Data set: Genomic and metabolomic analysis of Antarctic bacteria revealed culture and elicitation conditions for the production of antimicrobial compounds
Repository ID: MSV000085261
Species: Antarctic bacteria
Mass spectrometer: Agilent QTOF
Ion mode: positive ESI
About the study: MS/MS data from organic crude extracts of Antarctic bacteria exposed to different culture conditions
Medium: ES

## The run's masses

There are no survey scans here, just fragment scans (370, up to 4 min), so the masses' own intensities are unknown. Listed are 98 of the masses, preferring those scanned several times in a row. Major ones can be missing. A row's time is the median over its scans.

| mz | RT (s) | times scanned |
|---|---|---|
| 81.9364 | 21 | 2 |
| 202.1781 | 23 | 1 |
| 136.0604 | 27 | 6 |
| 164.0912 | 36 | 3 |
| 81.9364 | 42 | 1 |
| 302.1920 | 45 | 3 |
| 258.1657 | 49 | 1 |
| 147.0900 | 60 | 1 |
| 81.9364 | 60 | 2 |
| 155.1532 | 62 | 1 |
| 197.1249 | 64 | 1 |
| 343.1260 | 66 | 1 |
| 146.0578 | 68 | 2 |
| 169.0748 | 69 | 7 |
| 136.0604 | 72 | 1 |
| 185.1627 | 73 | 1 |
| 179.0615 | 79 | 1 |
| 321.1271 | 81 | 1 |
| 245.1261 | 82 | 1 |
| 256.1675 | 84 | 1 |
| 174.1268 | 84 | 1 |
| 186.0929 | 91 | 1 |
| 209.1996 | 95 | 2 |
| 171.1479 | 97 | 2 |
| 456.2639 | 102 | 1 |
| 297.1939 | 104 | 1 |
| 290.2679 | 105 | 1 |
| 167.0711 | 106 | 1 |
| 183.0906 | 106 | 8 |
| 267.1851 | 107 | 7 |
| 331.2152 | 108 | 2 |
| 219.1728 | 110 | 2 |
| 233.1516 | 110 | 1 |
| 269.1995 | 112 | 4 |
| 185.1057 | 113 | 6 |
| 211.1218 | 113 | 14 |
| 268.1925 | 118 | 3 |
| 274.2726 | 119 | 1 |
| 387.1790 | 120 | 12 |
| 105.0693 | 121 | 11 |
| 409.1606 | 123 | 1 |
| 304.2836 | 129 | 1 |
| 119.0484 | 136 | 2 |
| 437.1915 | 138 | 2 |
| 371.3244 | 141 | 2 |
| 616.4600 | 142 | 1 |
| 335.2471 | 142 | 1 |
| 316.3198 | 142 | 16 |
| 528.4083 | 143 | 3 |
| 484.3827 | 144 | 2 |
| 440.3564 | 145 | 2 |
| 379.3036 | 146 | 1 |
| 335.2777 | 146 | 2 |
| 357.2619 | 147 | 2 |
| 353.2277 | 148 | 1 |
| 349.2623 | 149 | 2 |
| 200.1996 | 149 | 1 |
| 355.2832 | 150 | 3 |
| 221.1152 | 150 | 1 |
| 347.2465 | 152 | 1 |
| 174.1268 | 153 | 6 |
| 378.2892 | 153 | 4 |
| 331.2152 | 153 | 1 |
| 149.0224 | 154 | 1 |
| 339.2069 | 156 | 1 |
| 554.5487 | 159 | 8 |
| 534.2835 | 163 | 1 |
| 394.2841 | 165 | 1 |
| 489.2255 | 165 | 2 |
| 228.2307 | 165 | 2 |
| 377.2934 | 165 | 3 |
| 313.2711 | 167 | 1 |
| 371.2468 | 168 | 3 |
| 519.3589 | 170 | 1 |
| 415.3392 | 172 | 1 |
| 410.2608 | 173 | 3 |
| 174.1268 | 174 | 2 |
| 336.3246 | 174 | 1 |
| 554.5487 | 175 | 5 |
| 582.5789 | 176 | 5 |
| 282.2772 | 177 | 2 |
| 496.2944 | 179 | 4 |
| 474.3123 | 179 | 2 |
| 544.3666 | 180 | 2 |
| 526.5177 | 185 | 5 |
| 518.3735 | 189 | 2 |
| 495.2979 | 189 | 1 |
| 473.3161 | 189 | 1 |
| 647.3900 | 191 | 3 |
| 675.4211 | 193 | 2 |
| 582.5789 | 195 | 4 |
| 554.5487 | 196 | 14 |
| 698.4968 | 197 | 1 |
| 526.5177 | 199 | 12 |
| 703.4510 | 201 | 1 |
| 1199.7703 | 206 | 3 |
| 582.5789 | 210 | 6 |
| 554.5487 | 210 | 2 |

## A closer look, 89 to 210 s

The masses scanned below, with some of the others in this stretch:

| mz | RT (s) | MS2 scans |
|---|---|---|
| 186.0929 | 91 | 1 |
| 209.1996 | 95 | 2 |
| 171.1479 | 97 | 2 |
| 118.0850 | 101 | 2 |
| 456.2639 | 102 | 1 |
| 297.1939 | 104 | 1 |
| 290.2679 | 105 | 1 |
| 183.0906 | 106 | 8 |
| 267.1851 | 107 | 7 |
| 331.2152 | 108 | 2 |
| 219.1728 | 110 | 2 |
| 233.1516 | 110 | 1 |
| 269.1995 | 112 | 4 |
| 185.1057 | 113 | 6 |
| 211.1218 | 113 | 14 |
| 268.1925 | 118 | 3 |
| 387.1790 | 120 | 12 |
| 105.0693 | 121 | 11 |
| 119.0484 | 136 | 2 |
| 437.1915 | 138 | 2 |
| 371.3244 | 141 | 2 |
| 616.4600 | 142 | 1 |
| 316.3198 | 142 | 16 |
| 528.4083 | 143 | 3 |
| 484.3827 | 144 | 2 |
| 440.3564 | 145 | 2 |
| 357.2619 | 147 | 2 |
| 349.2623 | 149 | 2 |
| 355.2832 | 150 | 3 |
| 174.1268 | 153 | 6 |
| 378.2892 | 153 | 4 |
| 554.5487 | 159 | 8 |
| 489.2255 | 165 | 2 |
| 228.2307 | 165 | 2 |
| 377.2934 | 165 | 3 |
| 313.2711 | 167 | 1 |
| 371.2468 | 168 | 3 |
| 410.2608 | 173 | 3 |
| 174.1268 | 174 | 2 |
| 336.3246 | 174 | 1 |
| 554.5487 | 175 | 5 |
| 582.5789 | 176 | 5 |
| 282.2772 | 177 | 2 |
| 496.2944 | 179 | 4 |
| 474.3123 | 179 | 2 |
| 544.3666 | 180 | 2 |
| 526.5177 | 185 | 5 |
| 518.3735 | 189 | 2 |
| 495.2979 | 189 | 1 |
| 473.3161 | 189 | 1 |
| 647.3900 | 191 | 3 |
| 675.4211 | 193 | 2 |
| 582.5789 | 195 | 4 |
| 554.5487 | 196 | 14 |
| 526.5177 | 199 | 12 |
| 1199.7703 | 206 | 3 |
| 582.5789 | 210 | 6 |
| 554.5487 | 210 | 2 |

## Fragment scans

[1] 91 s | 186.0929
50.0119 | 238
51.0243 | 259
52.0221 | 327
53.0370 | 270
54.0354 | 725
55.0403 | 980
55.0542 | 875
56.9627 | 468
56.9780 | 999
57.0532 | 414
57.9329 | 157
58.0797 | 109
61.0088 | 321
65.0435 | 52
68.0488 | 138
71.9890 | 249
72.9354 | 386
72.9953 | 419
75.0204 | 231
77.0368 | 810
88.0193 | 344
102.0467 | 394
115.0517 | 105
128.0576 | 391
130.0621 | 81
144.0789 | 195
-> By mass alone: 55.0542 C4H7+, 51.0243 C4H3+. Tentative formulas, best first: C9H16NOS+ 0.35.

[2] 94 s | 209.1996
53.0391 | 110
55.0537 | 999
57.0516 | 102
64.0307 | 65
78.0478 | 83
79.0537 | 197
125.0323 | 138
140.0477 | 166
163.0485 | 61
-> Ion formula C13H25N2+; adduct and structure open. A better scan would help confirm this. Estimated probability 0.95.
Peak formulas, by exact mass:
- 79.0537: C6H7+ loss of C7H18N2
- 55.0537: C4H7+ loss of C9H18N2
- 53.0391: C4H5+ loss of C9H20N2
Possible structures for C13H24N2 [M+H]+ (probability):
- N,N'-dicyclohexylmethanimidamide, C(=NC1CCCCC1)NC1CCCCC1 (12%)
- not listed (88%)

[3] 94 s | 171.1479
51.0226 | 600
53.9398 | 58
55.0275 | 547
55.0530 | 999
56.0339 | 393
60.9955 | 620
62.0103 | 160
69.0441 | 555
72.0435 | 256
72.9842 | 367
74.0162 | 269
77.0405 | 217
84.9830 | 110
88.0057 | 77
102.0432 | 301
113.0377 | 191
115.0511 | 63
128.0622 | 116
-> Ion C9H19N2O+, likely [M+H]+ of C9H18N2O; structure open. A better scan would help confirm this. Estimated probability 0.87.
Peak formulas, by exact mass:
- 72.0435: C3H6NO+ loss of C6H13N
- 69.0441: C3H5N2+ loss of C6H14O
- 55.0530: C4H7+ loss of C5H12N2O
- 55.0275: C2H3N2+ loss of C7H16O
- 51.0226: C4H3+

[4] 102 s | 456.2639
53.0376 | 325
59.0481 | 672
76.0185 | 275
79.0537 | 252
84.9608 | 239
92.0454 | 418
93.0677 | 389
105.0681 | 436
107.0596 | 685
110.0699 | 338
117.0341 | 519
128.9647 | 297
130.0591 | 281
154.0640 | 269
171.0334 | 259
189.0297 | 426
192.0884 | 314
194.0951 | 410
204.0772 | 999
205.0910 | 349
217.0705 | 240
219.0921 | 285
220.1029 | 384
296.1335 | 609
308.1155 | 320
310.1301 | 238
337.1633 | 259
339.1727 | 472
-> By mass alone: 59.0481 C3H7O+.

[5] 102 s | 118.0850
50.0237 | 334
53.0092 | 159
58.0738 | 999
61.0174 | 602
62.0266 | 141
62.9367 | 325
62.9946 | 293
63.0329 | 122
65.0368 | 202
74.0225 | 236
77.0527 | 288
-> Ion formula C5H12NO2+; adduct and structure open. A better scan would help confirm this. Much of the strong signal is not assigned to this ion.

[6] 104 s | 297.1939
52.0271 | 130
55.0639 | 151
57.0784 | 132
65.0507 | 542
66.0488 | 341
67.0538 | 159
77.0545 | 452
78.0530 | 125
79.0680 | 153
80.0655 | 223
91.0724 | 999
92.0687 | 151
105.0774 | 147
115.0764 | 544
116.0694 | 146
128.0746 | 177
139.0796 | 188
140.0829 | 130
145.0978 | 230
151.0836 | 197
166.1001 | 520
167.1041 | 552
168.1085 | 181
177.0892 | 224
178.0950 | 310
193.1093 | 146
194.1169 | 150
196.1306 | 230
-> Ion formula C19H25N2O+; adduct and structure open. A better scan would help confirm this. Much of the strong signal is not assigned to this ion.

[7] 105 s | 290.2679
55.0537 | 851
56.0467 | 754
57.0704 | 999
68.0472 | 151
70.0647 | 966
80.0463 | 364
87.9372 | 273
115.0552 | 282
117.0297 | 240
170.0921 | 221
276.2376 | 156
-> Ion C16H36NO3+, likely [M+H]+ of C16H35NO3; structure open. A better scan would help confirm this. Estimated probability 0.73.
Peak formulas, by exact mass:
- 70.0647: C4H8N+
- 57.0704: C4H9+
- 55.0537: C4H7+

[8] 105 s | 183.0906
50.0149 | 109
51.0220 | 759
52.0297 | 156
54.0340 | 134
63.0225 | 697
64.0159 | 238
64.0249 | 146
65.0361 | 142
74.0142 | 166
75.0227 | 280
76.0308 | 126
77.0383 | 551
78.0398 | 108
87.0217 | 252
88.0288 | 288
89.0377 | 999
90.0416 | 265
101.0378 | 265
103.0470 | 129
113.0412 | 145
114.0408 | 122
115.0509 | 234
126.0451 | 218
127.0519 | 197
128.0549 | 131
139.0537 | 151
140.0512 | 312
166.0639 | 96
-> Ion C12H11N2+, likely [M+H]+ of C12H10N2; structure open. Estimated probability 0.97.
Peak formulas, by exact mass:
- 166.0639: C12H8N+ loss of NH3
- 139.0537: C11H7+ loss of CH4N2
- 101.0378: C8H5+ loss of C4H6N2
- 89.0377: C7H5+ loss of C5H6N2
- 77.0383: C6H5+ loss of C6H6N2
- 63.0225: C5H3+ loss of C7H8N2
- 54.0340: C3H4N+ loss of C9H7N
- 51.0220: C4H3+ loss of C8H8N2
Possible structures for C12H10N2 [M+H]+ (probability):
- 5,10-dihydrophenazine, c1ccc2c(c1)Nc1ccccc1N2 (7%)
- 9H-carbazol-3-amine, Nc1ccc2[nH]c3ccccc3c2c1 (5%)
- not listed (88%)

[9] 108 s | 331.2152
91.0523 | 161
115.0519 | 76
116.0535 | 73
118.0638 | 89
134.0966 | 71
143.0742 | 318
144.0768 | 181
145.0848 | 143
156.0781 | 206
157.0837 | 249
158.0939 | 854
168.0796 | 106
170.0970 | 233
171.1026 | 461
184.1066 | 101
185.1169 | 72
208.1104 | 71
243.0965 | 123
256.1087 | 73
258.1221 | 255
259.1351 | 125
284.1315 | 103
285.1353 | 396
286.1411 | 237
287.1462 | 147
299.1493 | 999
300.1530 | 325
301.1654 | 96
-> Tentative composition C23H27N2+. A better scan would help confirm this. Much of the strong signal is not assigned to this ion.

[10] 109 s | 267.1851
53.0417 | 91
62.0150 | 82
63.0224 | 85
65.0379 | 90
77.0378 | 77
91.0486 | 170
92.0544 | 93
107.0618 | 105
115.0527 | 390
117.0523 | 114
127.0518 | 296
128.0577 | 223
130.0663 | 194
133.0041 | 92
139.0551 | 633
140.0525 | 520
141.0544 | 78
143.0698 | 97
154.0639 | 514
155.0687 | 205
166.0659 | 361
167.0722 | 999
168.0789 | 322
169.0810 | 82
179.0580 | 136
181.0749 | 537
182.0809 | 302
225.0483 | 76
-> Reads as calcium adduct ion (CaC14H29NO+). Estimated probability 0.55.

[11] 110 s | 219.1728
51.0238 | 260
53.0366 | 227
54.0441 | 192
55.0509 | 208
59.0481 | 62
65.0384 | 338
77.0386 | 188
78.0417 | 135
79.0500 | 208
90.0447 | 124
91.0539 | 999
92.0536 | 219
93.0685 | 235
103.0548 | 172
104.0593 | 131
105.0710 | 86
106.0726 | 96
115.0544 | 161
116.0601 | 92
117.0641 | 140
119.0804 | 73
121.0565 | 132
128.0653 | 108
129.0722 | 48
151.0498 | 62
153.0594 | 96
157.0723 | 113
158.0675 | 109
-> Ion formula C15H23O+; adduct and structure open. A better scan would help confirm this. Estimated probability 0.96.
Peak formulas, by exact mass:
- 115.0544: C9H7+
- 105.0710: C8H9+ loss of C7H14O
- 103.0548: C8H7+ loss of C7H16O
- 93.0685: C7H9+ loss of C8H14O
- 91.0539: C7H7+ loss of C8H16O
- 77.0386: C6H5+ loss of C9H18O
- 65.0384: C5H5+ loss of C10H18O
- 59.0481: C3H7O+ loss of C12H16
- 51.0238: C4H3+ loss of C11H20O

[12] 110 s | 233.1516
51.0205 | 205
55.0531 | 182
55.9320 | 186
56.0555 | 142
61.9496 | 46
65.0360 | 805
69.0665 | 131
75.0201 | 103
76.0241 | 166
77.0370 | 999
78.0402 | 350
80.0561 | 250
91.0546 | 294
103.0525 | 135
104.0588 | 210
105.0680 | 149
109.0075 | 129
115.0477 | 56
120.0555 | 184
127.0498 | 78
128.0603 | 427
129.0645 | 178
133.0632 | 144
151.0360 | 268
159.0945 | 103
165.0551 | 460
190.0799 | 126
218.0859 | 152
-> Ion formula C15H21O2+; adduct and structure open. A better scan would help confirm this. Much of the strong signal is not assigned to this ion.

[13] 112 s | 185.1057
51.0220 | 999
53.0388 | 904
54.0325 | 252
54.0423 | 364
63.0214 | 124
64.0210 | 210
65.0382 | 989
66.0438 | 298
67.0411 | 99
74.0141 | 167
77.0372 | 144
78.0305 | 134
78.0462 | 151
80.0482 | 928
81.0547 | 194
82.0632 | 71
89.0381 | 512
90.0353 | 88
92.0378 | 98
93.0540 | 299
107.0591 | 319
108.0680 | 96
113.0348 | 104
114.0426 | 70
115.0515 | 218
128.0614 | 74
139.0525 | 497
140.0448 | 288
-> Ion C12H13N2+, likely [M+H]+ of C12H12N2; structure open. Estimated probability 0.96.
Peak formulas, by exact mass:
- 139.0525: C11H7+ loss of CH6N2
- 107.0591: C6H7N2+ loss of C6H6
- 89.0381: C7H5+ loss of C5H8N2
- 82.0632: C5H8N+ loss of C7H5N
- 80.0482: C5H6N+ loss of C7H7N
- 77.0372: C6H5+ loss of C6H8N2
- 65.0382: C5H5+ loss of C7H8N2
- 63.0214: C5H3+ loss of C7H10N2
- 54.0325: C3H4N+ loss of C9H9N
- 53.0388: C4H5+ loss of C8H8N2
- 51.0220: C4H3+ loss of C8H10N2

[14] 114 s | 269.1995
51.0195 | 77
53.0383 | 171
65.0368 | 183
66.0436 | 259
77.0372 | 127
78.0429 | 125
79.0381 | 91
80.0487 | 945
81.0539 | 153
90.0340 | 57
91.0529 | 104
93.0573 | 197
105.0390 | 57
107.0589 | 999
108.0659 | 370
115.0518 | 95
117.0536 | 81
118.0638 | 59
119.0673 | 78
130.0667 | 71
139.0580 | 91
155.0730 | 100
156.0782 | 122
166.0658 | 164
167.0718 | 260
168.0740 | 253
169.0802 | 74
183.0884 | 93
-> Likely 6PPD, CC(C)CC(C)Nc1ccc(Nc2ccccc2)cc1 (C18H24N2, [M+H]+). Estimated probability 0.87. Class: Organonitrogen compounds.
Peak formulas, by exact mass:
- 118.0638: C8H8N+ loss of C10H17N
- 107.0589: C6H7N2+ loss of C12H18
- 91.0529: C7H7+ loss of C11H18N2
- 90.0340: C6H4N+ loss of C12H21N
- 80.0487: C5H6N+ loss of C13H19N
- 77.0372: C6H5+ phenyl
- 65.0368: C5H5+
- 53.0383: C4H5+
Possible structures for C18H24N2 [M+H]+ (probability):
- 6PPD, CC(C)CC(C)Nc1ccc(Nc2ccccc2)cc1 (87%)
- 4-N-hexan-2-yl-1-N-phenylbenzene-1,4-diamine, CCCCC(C)Nc1ccc(Nc2ccccc2)cc1 (4%)
- not listed (9%)

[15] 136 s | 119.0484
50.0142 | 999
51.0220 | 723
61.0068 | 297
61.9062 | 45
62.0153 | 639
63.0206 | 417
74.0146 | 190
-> Ion formula C8H7O+; adduct and structure open. Estimated probability 1.00.
Peak formulas, by exact mass:
- 51.0220: C4H3+ loss of C4H4O

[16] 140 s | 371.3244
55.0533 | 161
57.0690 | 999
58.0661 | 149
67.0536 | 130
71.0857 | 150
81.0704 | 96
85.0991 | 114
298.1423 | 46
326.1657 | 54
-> Ion formula C21H43N2O3+; adduct and structure open. Estimated probability 0.99.
Peak formulas, by exact mass:
- 81.0704: C6H9+
- 71.0857: C5H11+
- 67.0536: C5H7+
- 58.0661: C3H8N+
- 57.0690: C4H9+
- 55.0533: C4H7+

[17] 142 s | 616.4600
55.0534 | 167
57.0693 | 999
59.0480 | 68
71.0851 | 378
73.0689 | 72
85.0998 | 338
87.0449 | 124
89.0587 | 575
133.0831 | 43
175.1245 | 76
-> Ion C30H66NO11+, likely [M+NH4]+ of C30H62O11; structure open. Estimated probability 0.96. Class: Organooxygen compounds.
Peak formulas, by exact mass:
- 89.0587: C4H9O2+
- 87.0449: C4H7O2+
- 85.0998: C6H13+
- 71.0851: C5H11+
- 59.0480: C3H7O+
- 57.0693: C4H9+
- 55.0534: C4H7+
Possible structures for C30H62O11 [M+NH4]+ (probability):
- CCCCCCCCCCOCCOCCOCCOCCOCCOCCOCCOCCOCCOCCO (49%)
- not listed (51%)

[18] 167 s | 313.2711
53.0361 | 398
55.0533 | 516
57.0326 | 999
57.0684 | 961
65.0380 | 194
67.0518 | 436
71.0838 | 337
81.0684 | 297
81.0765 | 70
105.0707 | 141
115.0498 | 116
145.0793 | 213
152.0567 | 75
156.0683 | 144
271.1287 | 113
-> Ion formula C19H37O3+; adduct and structure open. Estimated probability 1.00.
Peak formulas, by exact mass:
- 105.0707: C8H9+
- 81.0684: C6H9+
- 71.0838: C5H11+
- 65.0380: C5H5+
- 57.0684: C4H9+
- 57.0326: C3H5O+
- 55.0533: C4H7+
Possible structures for C19H36O3 [M+H]+ (probability):
- Glycidyl Palmitate, CCCCCCCCCCCCCCCC(=O)OCC1CO1 (9%)
- not listed (91%)

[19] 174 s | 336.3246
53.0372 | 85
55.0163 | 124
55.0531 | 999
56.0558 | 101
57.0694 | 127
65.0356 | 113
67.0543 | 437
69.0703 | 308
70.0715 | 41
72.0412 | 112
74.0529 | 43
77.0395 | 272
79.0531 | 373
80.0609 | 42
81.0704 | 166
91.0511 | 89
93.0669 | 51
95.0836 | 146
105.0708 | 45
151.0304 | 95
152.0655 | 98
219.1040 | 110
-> Ion formula C22H42NO+; adduct and structure open. Estimated probability 0.94.
Peak formulas, by exact mass:
- 105.0708: C8H9+
- 95.0836: C7H11+
- 81.0704: C6H9+
- 79.0531: C6H7+
- 77.0395: C6H5+
- 69.0703: C5H9+
- 67.0543: C5H7+
- 57.0694: C4H9+
- 55.0531: C4H7+
- 55.0163: C3H3O+
- 53.0372: C4H5+

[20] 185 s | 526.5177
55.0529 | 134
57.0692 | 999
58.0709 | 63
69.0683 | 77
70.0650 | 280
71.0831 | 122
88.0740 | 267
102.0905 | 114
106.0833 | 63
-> Ion formula C33H68NO3+; adduct and structure open. Estimated probability 0.96.
Peak formulas, by exact mass:
- 69.0683: C5H9+
- 57.0692: C4H9+
- 55.0529: C4H7+

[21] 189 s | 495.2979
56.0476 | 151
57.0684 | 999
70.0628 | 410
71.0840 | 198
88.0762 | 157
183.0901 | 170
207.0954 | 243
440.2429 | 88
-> Ion C29H45NaO3P+, likely [M+Na]+ of C29H45O3P; structure open. Estimated probability 0.91. Class: Benzene and substituted derivatives. Another ion of the same compound would help confirm this.
Peak formulas, by exact mass:
- 71.0840: C5H11+
- 57.0684: C4H9+

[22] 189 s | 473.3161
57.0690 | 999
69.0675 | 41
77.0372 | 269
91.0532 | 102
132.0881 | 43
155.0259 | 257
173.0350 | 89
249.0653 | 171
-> Elutes with scan 21, and the two masses fit one molecule, C29H45O3P, as [M+Na]+ there and [M+H]+ here. That would make the ion C29H46O3P+.
Peak formulas, by exact mass:
- 249.0653: C13H14O3P+
- 173.0350: C7H10O3P+
- 91.0532: C7H7+
- 77.0372: C6H5+
- 57.0690: C4H9+

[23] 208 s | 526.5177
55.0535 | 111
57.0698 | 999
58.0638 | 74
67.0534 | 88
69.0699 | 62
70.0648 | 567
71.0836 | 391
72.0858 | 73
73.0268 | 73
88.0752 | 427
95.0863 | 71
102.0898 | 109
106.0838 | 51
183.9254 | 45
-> Ion formula C33H68NO3+; adduct and structure open. Estimated probability 0.96.
Peak formulas, by exact mass:
- 95.0863: C7H11+
- 73.0268: C3H5O2+
- 69.0699: C5H9+
- 67.0534: C5H7+
- 57.0698: C4H9+
- 55.0535: C4H7+

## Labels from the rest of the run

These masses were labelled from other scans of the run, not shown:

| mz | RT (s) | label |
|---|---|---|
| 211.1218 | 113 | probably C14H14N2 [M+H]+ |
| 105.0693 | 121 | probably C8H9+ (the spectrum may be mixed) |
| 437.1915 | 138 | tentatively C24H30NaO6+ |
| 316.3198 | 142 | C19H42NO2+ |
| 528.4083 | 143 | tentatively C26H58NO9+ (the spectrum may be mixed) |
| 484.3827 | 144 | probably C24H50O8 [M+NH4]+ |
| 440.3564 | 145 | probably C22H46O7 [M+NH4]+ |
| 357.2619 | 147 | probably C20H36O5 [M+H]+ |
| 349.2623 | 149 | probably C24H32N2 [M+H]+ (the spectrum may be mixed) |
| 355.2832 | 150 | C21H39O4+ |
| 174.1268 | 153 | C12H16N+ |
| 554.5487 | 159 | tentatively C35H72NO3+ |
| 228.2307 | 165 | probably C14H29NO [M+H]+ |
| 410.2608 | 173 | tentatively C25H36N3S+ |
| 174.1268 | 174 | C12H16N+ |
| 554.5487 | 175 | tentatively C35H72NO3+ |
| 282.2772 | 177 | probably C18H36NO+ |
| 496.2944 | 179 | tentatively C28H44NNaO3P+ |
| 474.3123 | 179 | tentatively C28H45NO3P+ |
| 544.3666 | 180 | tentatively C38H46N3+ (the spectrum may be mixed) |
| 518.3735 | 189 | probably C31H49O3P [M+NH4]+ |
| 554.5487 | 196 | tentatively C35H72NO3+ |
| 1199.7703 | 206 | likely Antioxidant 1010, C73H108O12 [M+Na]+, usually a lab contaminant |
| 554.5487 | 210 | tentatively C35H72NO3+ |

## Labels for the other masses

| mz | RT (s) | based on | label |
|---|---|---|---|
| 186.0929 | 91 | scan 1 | unlabelled |
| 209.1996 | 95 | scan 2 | probably C13H25N2+ |
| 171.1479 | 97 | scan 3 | probably C9H18N2O [M+H]+ |
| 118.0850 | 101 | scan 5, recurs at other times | probably C5H12NO2+ (the spectrum may be mixed) (perhaps background, or a peak's tail) |
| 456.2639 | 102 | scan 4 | unlabelled |
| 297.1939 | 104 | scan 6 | probably C19H25N2O+ (the spectrum may be mixed) |
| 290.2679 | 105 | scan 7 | probably C16H35NO3 [M+H]+ |
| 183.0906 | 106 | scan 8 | probably C12H10N2 [M+H]+ |
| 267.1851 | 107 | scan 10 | probably a calcium adduct ion |
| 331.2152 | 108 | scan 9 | tentatively C23H27N2+ (the spectrum may be mixed) |
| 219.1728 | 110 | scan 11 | probably C15H23O+ |
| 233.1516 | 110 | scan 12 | probably C15H21O2+ (the spectrum may be mixed) |
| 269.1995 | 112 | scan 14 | likely 6PPD, C18H24N2 [M+H]+, usually a lab contaminant |
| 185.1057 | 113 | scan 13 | probably C12H12N2 [M+H]+ |
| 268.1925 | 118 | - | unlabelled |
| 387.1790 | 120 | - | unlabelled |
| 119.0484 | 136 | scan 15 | C8H7O+ |
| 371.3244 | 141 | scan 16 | C21H43N2O3+ |
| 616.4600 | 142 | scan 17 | probably C30H62O11 [M+NH4]+ |
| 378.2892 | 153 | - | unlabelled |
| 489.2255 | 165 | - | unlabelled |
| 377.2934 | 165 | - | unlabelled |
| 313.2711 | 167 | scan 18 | C19H37O3+ |
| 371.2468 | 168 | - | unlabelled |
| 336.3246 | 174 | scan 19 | C22H42NO+ |
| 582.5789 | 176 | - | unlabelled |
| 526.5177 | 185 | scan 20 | C33H68NO3+ |
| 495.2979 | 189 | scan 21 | probably C29H45O3P [M+Na]+ |
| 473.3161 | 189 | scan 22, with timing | probably [M+H]+ of the molecule that gives 495.2979 (C29H45O3P) |
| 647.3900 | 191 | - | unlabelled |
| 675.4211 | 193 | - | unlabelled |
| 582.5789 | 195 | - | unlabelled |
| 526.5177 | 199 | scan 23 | C33H68NO3+ |
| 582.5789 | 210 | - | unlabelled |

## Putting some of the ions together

- At 189 s, 2 masses probably come from one molecule, C29H45O3P: 495.2979 [M+Na]+ and 473.3161 [M+H]+.